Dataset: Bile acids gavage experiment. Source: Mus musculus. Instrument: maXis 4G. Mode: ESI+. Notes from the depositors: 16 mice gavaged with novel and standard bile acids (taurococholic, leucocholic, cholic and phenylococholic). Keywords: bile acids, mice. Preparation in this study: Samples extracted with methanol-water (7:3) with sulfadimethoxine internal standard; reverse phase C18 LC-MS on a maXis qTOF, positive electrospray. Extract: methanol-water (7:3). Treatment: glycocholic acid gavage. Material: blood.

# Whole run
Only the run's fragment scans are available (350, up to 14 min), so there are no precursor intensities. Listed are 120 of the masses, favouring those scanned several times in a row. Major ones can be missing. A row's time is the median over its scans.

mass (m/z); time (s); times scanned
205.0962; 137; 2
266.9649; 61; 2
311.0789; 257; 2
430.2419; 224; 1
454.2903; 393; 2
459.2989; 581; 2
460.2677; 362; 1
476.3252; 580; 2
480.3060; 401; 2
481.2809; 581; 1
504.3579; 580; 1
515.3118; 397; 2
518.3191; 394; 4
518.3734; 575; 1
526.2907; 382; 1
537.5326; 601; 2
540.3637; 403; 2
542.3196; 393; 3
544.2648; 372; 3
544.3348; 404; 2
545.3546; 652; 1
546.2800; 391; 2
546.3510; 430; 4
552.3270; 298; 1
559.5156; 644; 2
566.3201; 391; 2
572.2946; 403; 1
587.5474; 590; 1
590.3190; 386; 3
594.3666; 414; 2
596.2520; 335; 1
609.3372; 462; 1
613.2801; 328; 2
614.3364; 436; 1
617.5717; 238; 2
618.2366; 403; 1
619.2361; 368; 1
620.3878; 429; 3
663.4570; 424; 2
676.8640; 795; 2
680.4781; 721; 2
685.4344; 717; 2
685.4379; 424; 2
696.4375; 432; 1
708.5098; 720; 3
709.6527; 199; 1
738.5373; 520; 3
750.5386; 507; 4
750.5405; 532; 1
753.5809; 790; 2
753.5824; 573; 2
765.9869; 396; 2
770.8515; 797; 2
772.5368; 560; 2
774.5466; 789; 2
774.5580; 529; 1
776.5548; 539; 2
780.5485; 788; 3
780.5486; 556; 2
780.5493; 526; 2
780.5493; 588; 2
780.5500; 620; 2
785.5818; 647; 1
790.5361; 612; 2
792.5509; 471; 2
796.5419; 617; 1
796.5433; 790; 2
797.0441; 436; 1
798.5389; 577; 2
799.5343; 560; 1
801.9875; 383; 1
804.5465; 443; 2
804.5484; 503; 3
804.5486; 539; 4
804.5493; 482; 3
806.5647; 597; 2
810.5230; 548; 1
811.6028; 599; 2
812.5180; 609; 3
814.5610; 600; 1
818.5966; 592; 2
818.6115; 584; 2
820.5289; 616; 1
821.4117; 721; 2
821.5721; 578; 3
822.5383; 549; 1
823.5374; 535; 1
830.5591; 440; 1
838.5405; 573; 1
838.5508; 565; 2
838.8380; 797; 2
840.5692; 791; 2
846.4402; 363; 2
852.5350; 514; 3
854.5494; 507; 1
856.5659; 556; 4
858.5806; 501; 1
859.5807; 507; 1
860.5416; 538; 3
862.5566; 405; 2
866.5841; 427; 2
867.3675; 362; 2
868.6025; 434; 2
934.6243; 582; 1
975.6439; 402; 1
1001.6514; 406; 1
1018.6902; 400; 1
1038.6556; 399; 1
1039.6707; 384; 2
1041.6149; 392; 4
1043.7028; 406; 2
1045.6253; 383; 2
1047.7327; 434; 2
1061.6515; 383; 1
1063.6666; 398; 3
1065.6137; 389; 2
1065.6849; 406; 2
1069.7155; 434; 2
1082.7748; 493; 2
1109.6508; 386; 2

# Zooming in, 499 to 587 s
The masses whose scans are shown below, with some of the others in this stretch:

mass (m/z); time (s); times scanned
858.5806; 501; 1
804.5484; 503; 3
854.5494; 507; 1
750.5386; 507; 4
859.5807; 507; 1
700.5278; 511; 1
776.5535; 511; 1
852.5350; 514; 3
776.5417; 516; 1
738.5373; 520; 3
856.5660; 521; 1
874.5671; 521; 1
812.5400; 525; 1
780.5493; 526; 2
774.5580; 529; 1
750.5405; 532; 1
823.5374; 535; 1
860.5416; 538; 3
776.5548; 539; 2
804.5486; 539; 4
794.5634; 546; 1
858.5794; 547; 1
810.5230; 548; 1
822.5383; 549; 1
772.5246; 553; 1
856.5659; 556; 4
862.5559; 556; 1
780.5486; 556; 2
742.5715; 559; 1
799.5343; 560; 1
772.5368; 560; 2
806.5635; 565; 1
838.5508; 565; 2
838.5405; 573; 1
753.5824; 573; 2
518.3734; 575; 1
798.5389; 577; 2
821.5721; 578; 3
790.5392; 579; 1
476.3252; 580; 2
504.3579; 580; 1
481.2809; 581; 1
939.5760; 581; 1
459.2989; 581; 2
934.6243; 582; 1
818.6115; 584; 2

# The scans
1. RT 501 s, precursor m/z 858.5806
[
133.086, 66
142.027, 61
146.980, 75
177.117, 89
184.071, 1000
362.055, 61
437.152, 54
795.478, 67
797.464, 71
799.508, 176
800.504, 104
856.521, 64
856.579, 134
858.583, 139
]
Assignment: Ion formula probably C46H85NO11P+.

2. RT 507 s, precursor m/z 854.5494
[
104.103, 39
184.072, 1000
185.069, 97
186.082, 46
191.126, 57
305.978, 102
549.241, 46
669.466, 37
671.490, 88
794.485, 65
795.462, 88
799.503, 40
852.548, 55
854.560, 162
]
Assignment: Ion formula probably C46H81NO11P+. Likely class: Glycerophospholipids.

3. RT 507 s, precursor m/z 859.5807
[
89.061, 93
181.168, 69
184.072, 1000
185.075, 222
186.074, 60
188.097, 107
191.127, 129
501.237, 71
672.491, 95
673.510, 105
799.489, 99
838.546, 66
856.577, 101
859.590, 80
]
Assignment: Ion formula probably C46H85NO11P+. The selected precursor is its M+1 isotope peak.

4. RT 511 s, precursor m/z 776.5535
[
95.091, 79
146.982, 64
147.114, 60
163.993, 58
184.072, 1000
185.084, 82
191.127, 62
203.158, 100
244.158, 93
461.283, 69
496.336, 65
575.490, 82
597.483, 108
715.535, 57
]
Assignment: Ion formula probably C45H79NO7P+. Likely class: Glycerophospholipids.
Peak formulas, by exact mass:
- m/z 461.283 C27H42O4P+
- m/z 191.127 C9H19O4+

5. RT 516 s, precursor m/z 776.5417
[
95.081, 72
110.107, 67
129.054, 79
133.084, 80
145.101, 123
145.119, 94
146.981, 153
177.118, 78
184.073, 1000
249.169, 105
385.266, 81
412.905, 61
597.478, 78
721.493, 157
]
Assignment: Ion formula probably C41H79NO10P+. Likely class: Glycerophospholipids.
Peak formulas, by exact mass:
- m/z 249.169 C12H25O5+
- m/z 146.981 C3HNO6+•
- m/z 145.101 C11H13+
- m/z 129.054 C6H9O3+

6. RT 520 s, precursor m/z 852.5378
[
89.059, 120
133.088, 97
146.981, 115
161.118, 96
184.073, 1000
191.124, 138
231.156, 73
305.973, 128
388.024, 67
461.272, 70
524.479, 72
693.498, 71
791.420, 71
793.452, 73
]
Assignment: Ion formula probably C46H79NO11P+. A better scan would help confirm this.
Peak formulas, by exact mass:
- m/z 161.118 C8H17O3+
- m/z 146.981 C3HNO6+•
Candidates for C46H78NO11P [M+H]+, with the chance of each:
- 0.06 CCCCCC=CCC(O)C=CC=CC=CC(O)CCCC(=O)OC(COC(=O)CCCCCCCCc1oc(CCC)c(C)c1C)COP(=O)([O-])OCC[N+](C)(C)C
- 0.05 CCCCCC(O)C=CC=CCC=CC=CC(O)CCCC(=O)OC(COC(=O)CCCCCCCCc1oc(CCC)c(C)c1C)COP(=O)([O-])OCC[N+](C)(C)C
- 0.03 CCC=CCC=CCC=CCC=CCC(O)C(O)CCCC(=O)OC(COC(=O)CCCCCCCCc1oc(CCC)c(C)c1C)COP(=O)([O-])OCC[N+](C)(C)C
- 0.86 something else

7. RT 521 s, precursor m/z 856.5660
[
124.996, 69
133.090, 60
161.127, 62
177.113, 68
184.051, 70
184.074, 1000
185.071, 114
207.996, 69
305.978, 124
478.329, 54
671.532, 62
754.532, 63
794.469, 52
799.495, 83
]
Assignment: Likely formula C46H82NO11P ([M+H]+, ion C46H83NO11P+).
Peak formulas, by exact mass:
- m/z 754.532 C45H72NO8+
- m/z 478.329 C24H49NO6P+

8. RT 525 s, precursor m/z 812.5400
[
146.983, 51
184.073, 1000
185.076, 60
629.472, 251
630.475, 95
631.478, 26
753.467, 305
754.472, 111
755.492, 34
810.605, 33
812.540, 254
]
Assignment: Ion formula probably C42H80NNaO10P+. Likely class: Glycerophospholipids.
Peak formulas, by exact mass:
- m/z 812.540 C42H80NNaO10P+ precursor
- m/z 753.467 C39H71NaO10P+ (loss of C3H9N)
- m/z 146.983 C2H5NaO4P+

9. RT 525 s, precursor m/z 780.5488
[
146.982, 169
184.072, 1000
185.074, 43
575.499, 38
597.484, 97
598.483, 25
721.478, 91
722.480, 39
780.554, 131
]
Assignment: Ion formula probably C42H80NNaO8P+. Likely class: Glycerophospholipids.
Peak formulas, by exact mass:
- m/z 780.554 C42H80NNaO8P+ precursor
- m/z 721.478 C39H71NaO8P+ (loss of C3H9N)
- m/z 146.982 C2H5NaO4P+

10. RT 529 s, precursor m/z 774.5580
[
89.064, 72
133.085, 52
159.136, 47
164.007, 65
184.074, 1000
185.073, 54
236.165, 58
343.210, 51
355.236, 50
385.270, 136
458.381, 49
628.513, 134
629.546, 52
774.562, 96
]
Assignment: Likely formula C42H80NO9P ([M+H]+, ion C42H81NO9P+). Likely class: Glycerophospholipids.
Peak formulas, by exact mass:
- m/z 774.562 C42H81NO9P+ precursor
- m/z 385.270 C18H42O6P+
- m/z 343.210 C18H31O6+
- m/z 236.165 C14H22NO2+

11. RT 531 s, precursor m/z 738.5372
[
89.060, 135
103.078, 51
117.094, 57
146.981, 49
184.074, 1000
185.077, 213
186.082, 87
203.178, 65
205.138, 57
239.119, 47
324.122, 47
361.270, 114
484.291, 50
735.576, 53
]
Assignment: Likely formula C42H76NO7P ([M+H]+, ion C42H77NO7P+). Likely class: Glycerophospholipids.

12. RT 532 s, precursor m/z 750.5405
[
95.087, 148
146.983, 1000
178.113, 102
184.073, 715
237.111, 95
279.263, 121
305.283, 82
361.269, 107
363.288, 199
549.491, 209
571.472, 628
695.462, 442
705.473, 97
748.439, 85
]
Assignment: Ion formula probably C43H77NO7P+. Likely class: Glycerophospholipids.
Peak formulas, by exact mass:
- m/z 571.472 C37H63O4+
- m/z 549.491 C35H65O4+
- m/z 363.288 C23H39O3+
- m/z 305.283 C21H37O+
- m/z 237.111 C13H17O4+
- m/z 95.087 C7H11+

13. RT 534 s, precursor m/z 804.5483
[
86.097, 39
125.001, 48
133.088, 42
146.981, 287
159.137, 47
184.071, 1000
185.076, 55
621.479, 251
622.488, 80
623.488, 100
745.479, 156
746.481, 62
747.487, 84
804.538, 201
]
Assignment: Ion formula C46H79NO8P+; adduct and structure open.

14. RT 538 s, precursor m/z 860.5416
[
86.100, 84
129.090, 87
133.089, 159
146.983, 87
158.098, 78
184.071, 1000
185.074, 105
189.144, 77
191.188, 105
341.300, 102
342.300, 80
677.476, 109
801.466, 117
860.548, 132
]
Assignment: Ion formula probably C48H79NO10P+. A better scan would help confirm this.

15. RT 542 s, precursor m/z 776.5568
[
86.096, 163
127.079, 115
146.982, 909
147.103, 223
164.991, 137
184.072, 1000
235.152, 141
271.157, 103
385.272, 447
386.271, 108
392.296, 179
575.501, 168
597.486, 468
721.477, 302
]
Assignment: Ion formula probably C45H79NO7P+. Likely class: Glycerophospholipids.
Peak formulas, by exact mass:
- m/z 575.501 C37H67O4+
- m/z 392.296 C27H38NO+
- m/z 386.271 C24H36NO3+
- m/z 86.096 C5H12N+

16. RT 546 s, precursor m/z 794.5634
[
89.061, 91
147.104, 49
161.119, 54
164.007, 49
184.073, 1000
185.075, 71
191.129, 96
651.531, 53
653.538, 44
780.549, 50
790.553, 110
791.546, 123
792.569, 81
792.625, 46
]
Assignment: Ion formula probably C45H81NO8P+. Likely class: Glycerophospholipids.
Peak formulas, by exact mass:
- m/z 191.129 C9H19O4+

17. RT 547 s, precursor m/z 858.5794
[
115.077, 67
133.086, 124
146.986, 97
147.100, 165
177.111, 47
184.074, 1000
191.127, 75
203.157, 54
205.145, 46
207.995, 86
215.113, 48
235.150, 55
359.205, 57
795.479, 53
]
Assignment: Likely formula C46H84NO11P ([M+H]+, ion C46H85NO11P+). Likely class: Glycerophospholipids.
Peak formulas, by exact mass:
- m/z 359.205 C18H31O7+
- m/z 205.145 C10H21O4+
- m/z 191.127 C9H19O4+

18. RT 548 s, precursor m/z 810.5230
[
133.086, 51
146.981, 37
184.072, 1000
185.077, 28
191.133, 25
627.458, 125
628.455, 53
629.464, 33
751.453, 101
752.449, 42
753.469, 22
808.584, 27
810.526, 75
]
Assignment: Likely formula C44H76NO10P ([M+H]+, ion C44H77NO10P+). Likely class: Glycerophospholipids. A better scan would help confirm this.
Peak formulas, by exact mass:
- m/z 810.526 C44H77NO10P+ precursor
- m/z 752.449 C40H67NO10P+ (loss of C4H10)
- m/z 751.453 C41H68O10P+ (loss of C3H9N)
Candidates, with the chance of each:
- 0.16 PC(DiMe(9,3)/DiMe(9,3)), CCCc1oc(CCCCCCCCC(=O)OCC(COP(=O)(O)OCC[N+](C)(C)C)OC(=O)CCCCCCCCc2oc(CCC)c(C)c2C)c(C)c1C as [M]+
- 0.09 CCCCCCCCCCCCCCCC(=O)OCC(COP(=O)(O)OCC[N+](C)(C)C)OC(=O)CCCC=CCC1C=CC(=O)C1=CC1OC1CCCCC as [M+H]+
- 0.06 CCCCCC(=O)C=CC=CCCCCCCCC(=O)OC(COC(=O)CCCCCCCCc1oc(CCC)c(C)c1C)COP(=O)(O)OCC[N+](C)(C)C as [M+H]+
- 0.06 CCCCCC=CCC1C=CC(=O)C1=CC1OC1CCCC(=O)OC(COC(=O)CCCCCCCCCCCCCCC)COP(=O)(O)OCC[N+](C)(C)C as [M]+
- 0.06 CCCCCC(=O)C=CC=CCCCCCCCC(=O)OCC(COP(=O)(O)OCC[N+](C)(C)C)OC(=O)CCCCCCCCc1oc(CCC)c(C)c1C as [M+H]+
- 0.57 something else

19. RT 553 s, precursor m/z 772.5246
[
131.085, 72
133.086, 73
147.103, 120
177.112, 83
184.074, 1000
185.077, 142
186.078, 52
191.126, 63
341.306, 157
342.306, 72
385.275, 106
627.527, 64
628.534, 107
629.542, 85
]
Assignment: Ion formula probably C45H75NO7P+.
Peak formulas, by exact mass:
- m/z 628.534 C40H70NO4+
- m/z 341.306 C21H41O3+
- m/z 147.103 C10H13N+•
- m/z 131.085 C10H11+

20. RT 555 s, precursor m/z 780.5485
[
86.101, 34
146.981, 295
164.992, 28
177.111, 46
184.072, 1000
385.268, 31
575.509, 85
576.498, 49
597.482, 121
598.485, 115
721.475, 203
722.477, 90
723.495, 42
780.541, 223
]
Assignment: Ion formula probably C42H80NNaO8P+. Likely class: Glycerophospholipids.
Peak formulas, by exact mass:
- m/z 723.495 C39H73NaO8P+ (loss of C3H7N)
- m/z 721.475 C39H71NaO8P+ (loss of C3H9N)
- m/z 146.981 C2H5NaO4P+

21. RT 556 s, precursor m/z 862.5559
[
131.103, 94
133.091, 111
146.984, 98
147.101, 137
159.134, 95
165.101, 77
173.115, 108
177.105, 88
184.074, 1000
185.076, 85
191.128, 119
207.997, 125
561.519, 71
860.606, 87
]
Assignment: Tentatively the lipid PC 40:8;O2 (C48H80NO10P, [M+H]+).
Peak formulas, by exact mass:
- m/z 191.128 C9H19O4+
- m/z 147.101 C7H15O3+
- m/z 146.984 C4H4O4P+

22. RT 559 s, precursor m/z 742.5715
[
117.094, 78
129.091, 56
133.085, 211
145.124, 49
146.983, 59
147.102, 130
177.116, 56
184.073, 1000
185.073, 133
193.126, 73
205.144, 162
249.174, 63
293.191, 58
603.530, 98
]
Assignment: Likely formula C42H80NO7P ([M+H]+, ion C42H81NO7P+). Likely class: Glycerophospholipids.
Peak formulas, by exact mass:
- m/z 293.191 C21H25O+
- m/z 205.144 C10H21O4+
- m/z 147.102 C7H15O3+
- m/z 145.124 C8H17O2+
- m/z 129.091 C7H13O2+

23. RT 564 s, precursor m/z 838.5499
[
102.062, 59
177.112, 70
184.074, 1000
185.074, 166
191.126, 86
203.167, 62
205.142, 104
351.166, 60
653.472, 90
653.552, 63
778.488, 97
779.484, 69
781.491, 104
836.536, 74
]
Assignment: Ion formula probably C46H81NO10P+. A better scan would help confirm this.
Peak formulas, by exact mass:
- m/z 781.491 C42H72NO10P+•
- m/z 779.484 C43H72O10P+ (loss of C3H9N)
- m/z 653.472 C34H70O9P+

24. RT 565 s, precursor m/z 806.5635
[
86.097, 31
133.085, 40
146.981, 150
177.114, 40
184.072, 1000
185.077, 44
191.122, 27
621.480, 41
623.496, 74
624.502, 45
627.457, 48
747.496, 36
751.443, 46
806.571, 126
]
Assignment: Ion formula C46H81NO8P+; adduct and structure open. Likely class: Glycerophospholipids. A better scan would help confirm this.
Peak formulas, by exact mass:
- m/z 627.457 C39H64O4P+

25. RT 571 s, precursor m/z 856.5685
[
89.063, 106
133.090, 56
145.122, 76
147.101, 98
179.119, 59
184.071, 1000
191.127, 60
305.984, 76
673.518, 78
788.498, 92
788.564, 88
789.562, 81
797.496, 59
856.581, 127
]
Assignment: Ion formula probably C46H83NO11P+.

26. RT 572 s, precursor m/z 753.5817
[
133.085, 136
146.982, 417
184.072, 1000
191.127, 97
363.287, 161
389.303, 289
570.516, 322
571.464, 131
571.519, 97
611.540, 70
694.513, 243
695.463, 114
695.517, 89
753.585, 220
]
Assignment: Mass differences fit C3H9N to 694.513.

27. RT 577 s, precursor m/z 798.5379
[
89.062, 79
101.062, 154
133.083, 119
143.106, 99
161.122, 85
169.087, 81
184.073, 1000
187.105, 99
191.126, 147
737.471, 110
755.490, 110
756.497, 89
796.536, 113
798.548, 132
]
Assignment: Ion formula probably C47H77NO7P+.
Peak formulas, by exact mass:
- m/z 798.548 C47H77NO7P+ precursor
- m/z 756.497 C44H71NO7P+ (loss of C3H6)
- m/z 755.490 C44H70NO7P+•
- m/z 169.087 C9H13O3+
- m/z 143.106 C8H15O2+

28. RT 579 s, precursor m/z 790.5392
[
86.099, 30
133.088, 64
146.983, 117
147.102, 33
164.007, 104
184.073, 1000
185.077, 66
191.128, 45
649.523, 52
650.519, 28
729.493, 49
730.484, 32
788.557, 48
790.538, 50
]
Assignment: Ion formula C45H77NO8P+; adduct and structure open. Likely class: Glycerophospholipids. A better scan would help confirm this.
Peak formulas, by exact mass:
- m/z 790.538 C45H77NO8P+ precursor
- m/z 649.523 C43H69O4+
- m/z 191.128 C9H19O4+
- m/z 146.983 C4H4O4P+

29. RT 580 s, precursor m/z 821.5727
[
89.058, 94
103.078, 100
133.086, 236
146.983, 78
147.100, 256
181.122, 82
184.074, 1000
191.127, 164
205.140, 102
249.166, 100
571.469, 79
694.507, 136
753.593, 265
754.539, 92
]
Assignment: Probably PC 38:7, C46H78NO8P, as [M+NH4]+.
Peak formulas, by exact mass:
- m/z 754.539 C42H77NO8P+ (loss of C4H5N)
- m/z 249.166 C19H21+
- m/z 191.127 C9H19O4+
- m/z 181.122 C11H17O2+

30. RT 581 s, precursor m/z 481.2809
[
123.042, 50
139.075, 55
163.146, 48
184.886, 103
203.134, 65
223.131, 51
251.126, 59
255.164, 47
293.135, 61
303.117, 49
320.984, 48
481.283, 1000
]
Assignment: Ion formula probably C28H43NaO3P+. This ion alone may not settle the call.

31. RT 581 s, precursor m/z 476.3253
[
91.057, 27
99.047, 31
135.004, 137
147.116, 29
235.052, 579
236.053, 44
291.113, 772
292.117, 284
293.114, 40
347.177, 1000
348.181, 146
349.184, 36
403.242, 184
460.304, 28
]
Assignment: [M+NH4]+ of C28H43O3P; best candidate, uncertain: bis(2,4-ditert-butylphenyl) hydrogen phosphite, CC(C)(C)c1ccc(OP(O)Oc2ccc(C(C)(C)C)cc2C(C)(C)C)c(C(C)(C)C)c1. Likely class: Benzene and substituted derivatives.
Peak formulas, by exact mass:
- m/z 403.242 C24H36O3P+ (loss of C4H11N)
- m/z 347.177 C20H28O3P+
- m/z 291.113 C16H20O3P+
- m/z 235.052 C12H12O3P+
Candidates for C28H43O3P [M+NH4]+, with the chance of each:
- 0.56 bis(2,4-ditert-butylphenyl) hydrogen phosphite, CC(C)(C)c1ccc(OP(O)Oc2ccc(C(C)(C)C)cc2C(C)(C)C)c(C(C)(C)C)c1
- 0.44 something else

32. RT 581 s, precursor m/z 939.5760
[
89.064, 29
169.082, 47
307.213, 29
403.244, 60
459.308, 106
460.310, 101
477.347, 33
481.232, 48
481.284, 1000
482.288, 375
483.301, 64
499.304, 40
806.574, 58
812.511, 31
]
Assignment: Elutes with scan 31, and together they fit one molecule, C28H43O3P, as [M+NH4]+ there and [2M+Na]+ here. The ion is then C56H86NaO6P2+.

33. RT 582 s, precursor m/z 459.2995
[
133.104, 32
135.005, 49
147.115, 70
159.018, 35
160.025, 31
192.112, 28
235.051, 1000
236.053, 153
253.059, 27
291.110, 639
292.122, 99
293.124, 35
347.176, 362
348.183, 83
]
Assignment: Appears at about the same time as scan 31, and together they fit one molecule, C28H43O3P, as [M+NH4]+ there and [M+H]+ here. So this ion is probably C28H44O3P+.
Peak formulas, by exact mass:
- m/z 347.176 C20H28O3P+
- m/z 235.051 C12H12O3P+

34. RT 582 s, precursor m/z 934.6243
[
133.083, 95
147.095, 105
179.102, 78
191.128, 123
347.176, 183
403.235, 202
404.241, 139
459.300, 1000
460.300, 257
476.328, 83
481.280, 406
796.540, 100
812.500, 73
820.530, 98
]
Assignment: Ion formula probably C56H90NO6P2+. This ion alone may not settle the call.

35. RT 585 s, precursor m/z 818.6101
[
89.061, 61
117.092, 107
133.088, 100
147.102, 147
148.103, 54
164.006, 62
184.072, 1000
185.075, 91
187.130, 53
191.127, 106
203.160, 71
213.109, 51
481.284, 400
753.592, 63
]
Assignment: Fragments with one fitting formula: 117.092 C6H13O2+, 89.061 C4H9O2+.

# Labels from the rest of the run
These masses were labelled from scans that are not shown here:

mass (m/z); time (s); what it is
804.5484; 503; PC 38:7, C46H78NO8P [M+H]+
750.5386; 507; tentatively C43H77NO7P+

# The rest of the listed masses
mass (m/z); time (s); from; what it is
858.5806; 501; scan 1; tentatively C46H85NO11P+
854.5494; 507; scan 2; tentatively C46H81NO11P+
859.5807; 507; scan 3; perhaps an isotope peak of C46H85NO11P+
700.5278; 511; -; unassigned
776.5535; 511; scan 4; tentatively C45H79NO7P+
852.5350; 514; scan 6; tentatively C46H79NO11P+
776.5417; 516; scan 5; tentatively C41H79NO10P+
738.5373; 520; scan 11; probably C42H76NO7P [M+H]+
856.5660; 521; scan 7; probably C46H82NO11P [M+H]+
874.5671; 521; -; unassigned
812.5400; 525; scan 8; tentatively C42H80NNaO10P+
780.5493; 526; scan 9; tentatively C42H80NNaO8P+
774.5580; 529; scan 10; probably C42H80NO9P [M+H]+
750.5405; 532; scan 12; tentatively C43H77NO7P+
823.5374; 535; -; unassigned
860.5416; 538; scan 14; tentatively C48H79NO10P+
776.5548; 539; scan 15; tentatively C45H79NO7P+
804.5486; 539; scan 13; probably C46H79NO8P+
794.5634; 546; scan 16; tentatively C45H81NO8P+
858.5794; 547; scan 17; probably C46H84NO11P [M+H]+
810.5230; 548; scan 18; probably C44H76NO10P [M+H]+
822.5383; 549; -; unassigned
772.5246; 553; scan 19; tentatively C45H75NO7P+
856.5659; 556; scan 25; tentatively C46H83NO11P+
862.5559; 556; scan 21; tentatively PC 40:8;O2, C48H80NO10P [M+H]+
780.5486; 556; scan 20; tentatively C42H80NNaO8P+
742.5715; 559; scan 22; probably C42H80NO7P [M+H]+
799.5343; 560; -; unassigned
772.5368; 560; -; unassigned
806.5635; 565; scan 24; probably C46H81NO8P+
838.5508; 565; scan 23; tentatively C46H81NO10P+
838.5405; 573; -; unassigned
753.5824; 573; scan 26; unassigned
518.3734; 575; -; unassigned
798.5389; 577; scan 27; tentatively C47H77NO7P+
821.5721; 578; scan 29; likely PC 38:7, C46H78NO8P [M+NH4]+
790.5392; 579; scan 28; probably C45H77NO8P+
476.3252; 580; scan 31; tentatively bis(2,4-ditert-butylphenyl) hydrogen phosphite, C28H43O3P [M+NH4]+, usually a lab contaminant
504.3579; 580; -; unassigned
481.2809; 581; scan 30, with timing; probably [M+Na]+ of the molecule that gives 476.3252 (C28H43O3P), usually a lab contaminant
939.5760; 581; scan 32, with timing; probably [2M+Na]+ of the molecule that gives 476.3252 (C28H43O3P), usually a lab contaminant
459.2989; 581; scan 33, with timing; probably [M+H]+ of the molecule that gives 476.3252 (C28H43O3P), usually a lab contaminant
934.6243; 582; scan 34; tentatively C56H90NO6P2+
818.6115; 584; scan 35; unassigned

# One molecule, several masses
- At 580 s, 4 masses probably come from one molecule, tentatively bis(2,4-ditert-butylphenyl) hydrogen phosphite (C28H43O3P), usually a lab contaminant: 476.3252 [M+NH4]+, 459.2989 [M+H]+, 481.2809 [M+Na]+ and 939.5760 [2M+Na]+.